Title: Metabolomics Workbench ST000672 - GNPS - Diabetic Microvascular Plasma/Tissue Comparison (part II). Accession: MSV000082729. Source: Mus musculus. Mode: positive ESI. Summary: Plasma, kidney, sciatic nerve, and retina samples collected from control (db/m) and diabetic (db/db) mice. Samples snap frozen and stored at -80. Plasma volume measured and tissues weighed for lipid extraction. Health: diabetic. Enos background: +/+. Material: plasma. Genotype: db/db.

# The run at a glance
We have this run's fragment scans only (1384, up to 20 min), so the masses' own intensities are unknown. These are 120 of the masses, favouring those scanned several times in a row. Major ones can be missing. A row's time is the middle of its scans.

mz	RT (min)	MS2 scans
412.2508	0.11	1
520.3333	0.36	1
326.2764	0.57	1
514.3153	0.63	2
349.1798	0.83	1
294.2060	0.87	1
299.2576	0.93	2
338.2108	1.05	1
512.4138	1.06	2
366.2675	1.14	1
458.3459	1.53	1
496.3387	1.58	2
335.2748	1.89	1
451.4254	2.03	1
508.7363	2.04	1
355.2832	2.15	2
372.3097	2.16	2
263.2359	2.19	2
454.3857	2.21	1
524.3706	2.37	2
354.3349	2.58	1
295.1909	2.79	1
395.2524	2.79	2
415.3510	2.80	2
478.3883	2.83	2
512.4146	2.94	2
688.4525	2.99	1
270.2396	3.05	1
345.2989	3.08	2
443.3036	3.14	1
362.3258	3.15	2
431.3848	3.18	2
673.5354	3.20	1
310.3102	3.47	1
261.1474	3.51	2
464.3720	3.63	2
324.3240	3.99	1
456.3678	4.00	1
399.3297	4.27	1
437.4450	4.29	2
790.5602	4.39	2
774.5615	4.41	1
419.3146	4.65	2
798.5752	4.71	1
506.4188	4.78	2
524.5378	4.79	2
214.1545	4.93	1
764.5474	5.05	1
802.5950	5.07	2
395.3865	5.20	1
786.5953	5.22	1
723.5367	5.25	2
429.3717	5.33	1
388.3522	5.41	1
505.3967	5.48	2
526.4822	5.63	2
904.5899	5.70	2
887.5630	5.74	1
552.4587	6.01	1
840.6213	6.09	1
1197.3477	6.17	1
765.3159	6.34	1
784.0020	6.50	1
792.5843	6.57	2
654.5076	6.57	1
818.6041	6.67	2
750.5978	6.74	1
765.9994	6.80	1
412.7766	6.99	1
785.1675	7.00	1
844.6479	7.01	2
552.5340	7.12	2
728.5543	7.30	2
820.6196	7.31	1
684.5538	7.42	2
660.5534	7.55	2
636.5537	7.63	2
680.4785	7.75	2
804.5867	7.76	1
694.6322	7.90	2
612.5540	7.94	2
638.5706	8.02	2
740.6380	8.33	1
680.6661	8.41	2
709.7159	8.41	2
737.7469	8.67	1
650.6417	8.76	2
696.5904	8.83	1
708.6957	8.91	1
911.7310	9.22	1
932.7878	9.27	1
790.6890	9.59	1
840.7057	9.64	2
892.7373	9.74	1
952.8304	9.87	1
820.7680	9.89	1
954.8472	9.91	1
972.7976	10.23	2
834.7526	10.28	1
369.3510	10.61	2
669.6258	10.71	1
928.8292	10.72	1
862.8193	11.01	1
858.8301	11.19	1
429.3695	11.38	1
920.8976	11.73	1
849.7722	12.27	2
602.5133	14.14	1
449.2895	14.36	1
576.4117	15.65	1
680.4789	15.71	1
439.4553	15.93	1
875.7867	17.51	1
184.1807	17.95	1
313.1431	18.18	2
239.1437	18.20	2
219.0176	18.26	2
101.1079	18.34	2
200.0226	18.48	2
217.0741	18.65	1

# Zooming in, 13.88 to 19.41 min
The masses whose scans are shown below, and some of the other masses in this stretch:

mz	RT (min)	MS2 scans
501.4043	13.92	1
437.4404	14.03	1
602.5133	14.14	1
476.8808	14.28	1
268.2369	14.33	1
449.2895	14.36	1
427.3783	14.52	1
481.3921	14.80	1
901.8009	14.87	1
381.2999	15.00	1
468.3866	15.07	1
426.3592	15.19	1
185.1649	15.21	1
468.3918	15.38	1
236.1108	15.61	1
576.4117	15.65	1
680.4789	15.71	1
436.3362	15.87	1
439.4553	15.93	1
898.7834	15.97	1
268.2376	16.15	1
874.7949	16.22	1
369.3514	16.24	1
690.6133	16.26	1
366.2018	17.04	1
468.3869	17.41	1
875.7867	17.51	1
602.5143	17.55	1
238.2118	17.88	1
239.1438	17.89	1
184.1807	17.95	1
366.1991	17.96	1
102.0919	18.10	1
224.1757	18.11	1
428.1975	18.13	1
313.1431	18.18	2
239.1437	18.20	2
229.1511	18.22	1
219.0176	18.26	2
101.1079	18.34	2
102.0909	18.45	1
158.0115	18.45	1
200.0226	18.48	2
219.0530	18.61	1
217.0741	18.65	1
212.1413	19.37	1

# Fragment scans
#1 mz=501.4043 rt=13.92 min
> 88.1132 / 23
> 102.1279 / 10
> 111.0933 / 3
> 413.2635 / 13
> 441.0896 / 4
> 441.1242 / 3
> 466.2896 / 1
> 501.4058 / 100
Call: Small ions: 102.1279 C6H16N+, 88.1132 C5H14N+. Formula: undetermined. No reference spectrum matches.

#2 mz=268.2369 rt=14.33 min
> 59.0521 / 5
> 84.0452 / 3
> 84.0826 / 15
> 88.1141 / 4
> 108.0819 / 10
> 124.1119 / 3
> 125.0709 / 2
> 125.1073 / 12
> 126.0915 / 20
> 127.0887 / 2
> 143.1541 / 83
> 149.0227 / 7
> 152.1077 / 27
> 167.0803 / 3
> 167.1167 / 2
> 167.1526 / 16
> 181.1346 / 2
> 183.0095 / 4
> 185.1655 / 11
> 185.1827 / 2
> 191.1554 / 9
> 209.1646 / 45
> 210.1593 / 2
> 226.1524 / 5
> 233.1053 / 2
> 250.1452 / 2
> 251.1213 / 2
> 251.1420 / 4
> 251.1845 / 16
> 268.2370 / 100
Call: Losses from the precursor: C3H9N to 209.1646. Small ions: 143.1541 C8H19N2+, 125.1073 C7H13N2+. Ranked ion formulas (unconfirmed): C15H30N3O+ 0.38. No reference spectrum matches.

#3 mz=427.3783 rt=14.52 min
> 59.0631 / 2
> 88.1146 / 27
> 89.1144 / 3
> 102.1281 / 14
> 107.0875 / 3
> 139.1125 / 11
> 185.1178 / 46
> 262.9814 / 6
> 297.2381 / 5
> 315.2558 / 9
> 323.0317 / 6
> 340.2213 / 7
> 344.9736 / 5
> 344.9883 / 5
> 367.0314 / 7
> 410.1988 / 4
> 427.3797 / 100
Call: Small ions: 139.1125 C9H15O+, 102.1281 C6H16N+. Formula: undetermined. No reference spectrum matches.

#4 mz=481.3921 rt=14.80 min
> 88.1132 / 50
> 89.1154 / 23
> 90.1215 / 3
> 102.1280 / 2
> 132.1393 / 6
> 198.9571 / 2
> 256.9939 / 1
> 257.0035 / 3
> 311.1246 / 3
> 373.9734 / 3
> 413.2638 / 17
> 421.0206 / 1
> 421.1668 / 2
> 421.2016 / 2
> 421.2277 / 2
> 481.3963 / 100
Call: Small ions: 132.1393 C7H18NO+, 88.1132 C5H14N+. Formula: undetermined. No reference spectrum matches.

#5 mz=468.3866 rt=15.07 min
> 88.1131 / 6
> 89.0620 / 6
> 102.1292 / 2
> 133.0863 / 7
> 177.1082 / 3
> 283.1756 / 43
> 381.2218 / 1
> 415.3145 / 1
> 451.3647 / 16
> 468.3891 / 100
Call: Ion C24H54NO7+, likely [M+NH4]+ of C24H50O7; structure open. Likely class: Organooxygen compounds. A better scan would help confirm this.
Peak formulas, by exact mass: 283.1756 C12H27O7+ (C12H27N lost); 451.3647 C24H51O7+ (NH3 lost); 468.3891 precursor
Chance of each structure for C24H50O7 [M+NH4]+: Hexaethylene glycol monododecyl ether, CCCCCCCCCCCCOCCOCCOCCOCCOCCOCCO (0.36); CCCCCCCCCCC(C)OCCOCCOCCOCCOCCOCCO (in silico) (0.03); CCCCCCCC(CCCC)OCCOCCOCCOCCOCCOCCO (0.03); something else (0.58)

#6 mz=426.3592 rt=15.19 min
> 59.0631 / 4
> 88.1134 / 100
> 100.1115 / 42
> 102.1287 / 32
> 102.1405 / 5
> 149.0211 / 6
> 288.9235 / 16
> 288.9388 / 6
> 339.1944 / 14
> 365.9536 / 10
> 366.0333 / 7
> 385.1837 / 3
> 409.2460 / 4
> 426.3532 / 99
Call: Small ions: 102.1287 C6H16N+, 100.1115 C6H14N+. Formula: undetermined. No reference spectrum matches.

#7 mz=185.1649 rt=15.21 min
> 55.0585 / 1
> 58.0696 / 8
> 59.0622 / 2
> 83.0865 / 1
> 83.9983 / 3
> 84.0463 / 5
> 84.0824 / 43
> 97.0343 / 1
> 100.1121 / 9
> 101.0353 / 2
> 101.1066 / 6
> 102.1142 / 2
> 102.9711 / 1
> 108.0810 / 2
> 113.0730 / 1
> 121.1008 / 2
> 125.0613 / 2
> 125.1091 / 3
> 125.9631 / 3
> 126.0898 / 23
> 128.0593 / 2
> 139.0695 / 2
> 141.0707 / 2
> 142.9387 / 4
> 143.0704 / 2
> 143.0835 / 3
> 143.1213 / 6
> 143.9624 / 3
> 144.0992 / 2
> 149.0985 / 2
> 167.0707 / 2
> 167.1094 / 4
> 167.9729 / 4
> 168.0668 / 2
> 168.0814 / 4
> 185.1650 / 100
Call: Ion formula probably C10H21N2O+. This spectrum alone may not be enough to confirm it.

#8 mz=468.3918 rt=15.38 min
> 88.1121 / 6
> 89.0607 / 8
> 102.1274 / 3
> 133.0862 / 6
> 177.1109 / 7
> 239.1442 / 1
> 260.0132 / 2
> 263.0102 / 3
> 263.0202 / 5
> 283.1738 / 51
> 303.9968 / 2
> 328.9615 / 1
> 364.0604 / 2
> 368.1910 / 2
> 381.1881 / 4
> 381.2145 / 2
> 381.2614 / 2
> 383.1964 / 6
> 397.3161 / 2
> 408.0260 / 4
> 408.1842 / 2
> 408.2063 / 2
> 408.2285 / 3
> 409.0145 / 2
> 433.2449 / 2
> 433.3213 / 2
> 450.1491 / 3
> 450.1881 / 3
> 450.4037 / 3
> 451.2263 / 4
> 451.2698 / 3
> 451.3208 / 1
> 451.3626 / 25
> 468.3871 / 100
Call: Ion formula probably C24H54NO7+. This spectrum alone may not be enough to confirm it.
Peak formulas, by exact mass: 283.1738 C12H27O7+ (C12H27N lost); 451.3626 C24H51O7+ (NH3 lost); 468.3871 precursor

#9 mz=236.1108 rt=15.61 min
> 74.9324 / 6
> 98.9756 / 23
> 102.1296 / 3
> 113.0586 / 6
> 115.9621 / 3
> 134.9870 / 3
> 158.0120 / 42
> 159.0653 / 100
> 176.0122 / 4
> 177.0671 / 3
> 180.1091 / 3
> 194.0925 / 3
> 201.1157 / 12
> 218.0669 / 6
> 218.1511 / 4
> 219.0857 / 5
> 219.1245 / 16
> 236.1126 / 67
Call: [M+NH4]+ of C9H14O6; probably triacetin, CC(=O)OCC(COC(C)=O)OC(C)=O or a near isomer.
Peak formulas, by exact mass: 113.0586 C6H9O2+ (C3H9NO4 lost); 159.0653 C7H11O4+ (C2H7NO2 lost); 219.0857 C9H15O6+ (NH3 lost); 236.1126 precursor
Chance of each structure for C9H14O6 [M+NH4]+: triacetin, CC(=O)OCC(COC(C)=O)OC(C)=O (0.36); something else (0.64)

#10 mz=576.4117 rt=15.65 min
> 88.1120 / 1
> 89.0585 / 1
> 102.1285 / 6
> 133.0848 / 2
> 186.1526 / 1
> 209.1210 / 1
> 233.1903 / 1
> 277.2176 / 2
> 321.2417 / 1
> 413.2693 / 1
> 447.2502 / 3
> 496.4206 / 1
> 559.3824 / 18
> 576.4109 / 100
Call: Ion formula probably C30H58NO9+. A better scan would help confirm this.
Peak formulas, by exact mass: 233.1903 C16H25O+; 277.2176 C18H29O2+; 559.3824 C30H55O9+ (NH3 lost); 576.4109 precursor

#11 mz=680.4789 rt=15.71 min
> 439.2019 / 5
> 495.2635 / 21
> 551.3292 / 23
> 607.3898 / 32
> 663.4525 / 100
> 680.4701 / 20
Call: [M+NH4]+ of C42H63O4P; probably Tris(2,4-di-tert-butylphenyl)phosphate, CC(C)(C)c1ccc(OP(=O)(Oc2ccc(C(C)(C)C)cc2C(C)(C)C)Oc2ccc(C(C)(C)C)cc2C(C)(C)C)c(C(C)(C)C)c1 or a near isomer.
Peak formulas, by exact mass: 439.2019 C26H32O4P+; 495.2635 C30H40O4P+ (C12H27N lost); 551.3292 C34H48O4P+ (C8H19N lost); 607.3898 C38H56O4P+ (C4H11N lost); 663.4525 C42H64O4P+ (NH3 lost)
Chance of each structure for C42H63O4P [M+NH4]+: Tris(2,4-di-tert-butylphenyl)phosphate, CC(C)(C)c1ccc(OP(=O)(Oc2ccc(C(C)(C)C)cc2C(C)(C)C)Oc2ccc(C(C)(C)C)cc2C(C)(C)C)c(C(C)(C)C)c1 (0.36); tris(3,5-ditert-butylphenyl) phosphate, CC(C)(C)c1cc(OP(=O)(Oc2cc(C(C)(C)C)cc(C(C)(C)C)c2)Oc2cc(C(C)(C)C)cc(C(C)(C)C)c2)cc(C(C)(C)C)c1 (0.04); something else (0.60)

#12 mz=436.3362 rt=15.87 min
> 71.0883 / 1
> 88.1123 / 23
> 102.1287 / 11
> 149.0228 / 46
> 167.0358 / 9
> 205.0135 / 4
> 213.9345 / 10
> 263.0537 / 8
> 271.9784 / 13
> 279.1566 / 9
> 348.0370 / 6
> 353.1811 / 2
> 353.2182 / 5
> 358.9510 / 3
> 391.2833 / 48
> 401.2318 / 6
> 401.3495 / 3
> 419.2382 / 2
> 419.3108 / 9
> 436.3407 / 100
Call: Losses from the precursor: NH3 to 419.3108. Small ions: 102.1287 C6H16N+, 88.1123 C5H14N+. Formula: undetermined. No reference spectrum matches.

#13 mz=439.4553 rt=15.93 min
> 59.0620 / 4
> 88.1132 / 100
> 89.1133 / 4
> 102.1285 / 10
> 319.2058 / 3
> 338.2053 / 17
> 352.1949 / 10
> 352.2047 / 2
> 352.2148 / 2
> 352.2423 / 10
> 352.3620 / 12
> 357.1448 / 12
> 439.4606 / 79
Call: Small ions: 102.1285 C6H16N+, 88.1132 C5H14N+. Formula: undetermined. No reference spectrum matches.

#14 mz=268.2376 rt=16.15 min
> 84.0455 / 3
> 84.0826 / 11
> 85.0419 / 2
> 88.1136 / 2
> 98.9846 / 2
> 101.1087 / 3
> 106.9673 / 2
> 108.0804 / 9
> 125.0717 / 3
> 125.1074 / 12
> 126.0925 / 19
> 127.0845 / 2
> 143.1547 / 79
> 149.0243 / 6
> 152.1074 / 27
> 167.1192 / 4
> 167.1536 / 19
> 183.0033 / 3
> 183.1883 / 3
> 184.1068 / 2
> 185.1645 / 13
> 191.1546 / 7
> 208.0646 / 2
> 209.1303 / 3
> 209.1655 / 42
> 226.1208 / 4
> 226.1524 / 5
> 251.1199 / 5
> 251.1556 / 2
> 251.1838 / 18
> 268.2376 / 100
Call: Losses from the precursor: C3H9N to 209.1655. Small ions: 143.1547 C8H19N2+, 126.0925 C7H12NO+, 125.1074 C7H13N2+, 108.0804 C7H10N+. Ranked ion formulas (unconfirmed): C15H30N3O+ 0.36. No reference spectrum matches.

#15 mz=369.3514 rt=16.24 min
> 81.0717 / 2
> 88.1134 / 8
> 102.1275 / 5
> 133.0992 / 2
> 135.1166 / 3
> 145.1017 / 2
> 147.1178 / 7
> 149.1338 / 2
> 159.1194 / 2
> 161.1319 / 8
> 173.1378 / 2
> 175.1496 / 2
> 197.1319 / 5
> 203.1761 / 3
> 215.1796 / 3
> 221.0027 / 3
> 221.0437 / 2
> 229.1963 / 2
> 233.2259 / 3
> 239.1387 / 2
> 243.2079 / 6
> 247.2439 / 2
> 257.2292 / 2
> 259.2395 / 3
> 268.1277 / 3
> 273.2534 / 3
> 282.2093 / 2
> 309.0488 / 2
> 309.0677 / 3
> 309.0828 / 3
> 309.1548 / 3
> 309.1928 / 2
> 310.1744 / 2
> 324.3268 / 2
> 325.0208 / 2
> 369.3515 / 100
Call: Composition C27H45+; not identified further. May be an in-source fragment.

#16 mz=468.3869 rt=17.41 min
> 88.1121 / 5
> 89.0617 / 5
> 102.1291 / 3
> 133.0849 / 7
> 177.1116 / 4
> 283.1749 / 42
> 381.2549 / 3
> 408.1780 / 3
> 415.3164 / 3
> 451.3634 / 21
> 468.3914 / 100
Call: Ion C24H54NO7+, likely [M+NH4]+ of C24H50O7; structure open. Likely class: Organooxygen compounds. A better scan would help confirm this.
Peak formulas, by exact mass: 283.1749 C12H27O7+ (C12H27N lost); 451.3634 C24H51O7+ (NH3 lost); 468.3914 precursor
Chance of each structure for C24H50O7 [M+NH4]+: Hexaethylene glycol monododecyl ether, CCCCCCCCCCCCOCCOCCOCCOCCOCCOCCO (0.36); CCCCCCCCCCC(C)OCCOCCOCCOCCOCCOCCO (in silico) (0.03); CCCCCCCC(CCCC)OCCOCCOCCOCCOCCOCCO (0.03); something else (0.58)

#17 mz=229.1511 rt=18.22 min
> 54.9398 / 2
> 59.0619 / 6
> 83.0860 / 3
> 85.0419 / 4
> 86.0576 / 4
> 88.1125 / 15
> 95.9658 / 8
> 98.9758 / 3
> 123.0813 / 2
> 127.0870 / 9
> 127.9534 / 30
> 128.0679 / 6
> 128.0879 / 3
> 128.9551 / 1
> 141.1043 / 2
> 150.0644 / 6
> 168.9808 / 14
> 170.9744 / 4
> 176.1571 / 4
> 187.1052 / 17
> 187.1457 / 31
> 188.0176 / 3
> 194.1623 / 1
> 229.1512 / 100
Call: Losses from the precursor: C3H6 to 187.1052. Small ions: 88.1125 C5H14N+. Formula: undetermined. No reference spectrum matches.

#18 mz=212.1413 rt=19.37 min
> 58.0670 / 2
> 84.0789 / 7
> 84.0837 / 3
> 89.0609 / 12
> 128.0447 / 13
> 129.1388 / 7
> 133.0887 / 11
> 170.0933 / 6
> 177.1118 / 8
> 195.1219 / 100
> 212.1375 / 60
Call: Small ions: 129.1388 C7H17N2+, 89.0609 C4H9O2+. Formula: undetermined. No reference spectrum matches.

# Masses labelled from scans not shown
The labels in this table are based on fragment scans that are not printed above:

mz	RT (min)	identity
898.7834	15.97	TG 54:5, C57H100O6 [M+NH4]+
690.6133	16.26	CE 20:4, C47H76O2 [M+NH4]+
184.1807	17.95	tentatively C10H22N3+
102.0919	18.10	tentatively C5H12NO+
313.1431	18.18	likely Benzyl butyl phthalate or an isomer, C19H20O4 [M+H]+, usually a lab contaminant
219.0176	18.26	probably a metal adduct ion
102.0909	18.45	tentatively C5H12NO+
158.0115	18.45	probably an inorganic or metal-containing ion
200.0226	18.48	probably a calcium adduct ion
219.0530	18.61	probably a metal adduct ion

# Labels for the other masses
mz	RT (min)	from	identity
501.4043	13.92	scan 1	not assigned
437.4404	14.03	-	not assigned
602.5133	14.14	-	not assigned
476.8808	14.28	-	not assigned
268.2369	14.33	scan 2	not assigned
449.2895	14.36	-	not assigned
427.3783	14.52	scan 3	not assigned
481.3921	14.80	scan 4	not assigned
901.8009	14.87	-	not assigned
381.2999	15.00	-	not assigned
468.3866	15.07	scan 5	probably C24H50O7 [M+NH4]+
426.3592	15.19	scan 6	not assigned
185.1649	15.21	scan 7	tentatively C10H21N2O+
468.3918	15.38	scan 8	tentatively C24H54NO7+
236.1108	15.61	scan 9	likely triacetin or an isomer, C9H14O6 [M+NH4]+
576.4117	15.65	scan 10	tentatively C30H58NO9+
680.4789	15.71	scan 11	likely Tris(2,4-di-tert-butylphenyl)phosphate or an isomer, C42H63O4P [M+NH4]+, usually a lab contaminant
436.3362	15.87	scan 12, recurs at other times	not assigned (perhaps background, or a peak's tail)
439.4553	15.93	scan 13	not assigned
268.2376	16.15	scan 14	not assigned
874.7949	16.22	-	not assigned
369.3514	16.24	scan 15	probably C27H45+
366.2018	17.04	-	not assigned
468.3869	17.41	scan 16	probably C24H50O7 [M+NH4]+
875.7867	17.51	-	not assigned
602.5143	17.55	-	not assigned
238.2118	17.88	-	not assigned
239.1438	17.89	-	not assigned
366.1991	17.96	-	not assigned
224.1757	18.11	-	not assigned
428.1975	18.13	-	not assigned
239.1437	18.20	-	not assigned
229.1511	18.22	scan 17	not assigned
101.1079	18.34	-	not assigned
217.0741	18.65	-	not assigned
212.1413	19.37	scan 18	not assigned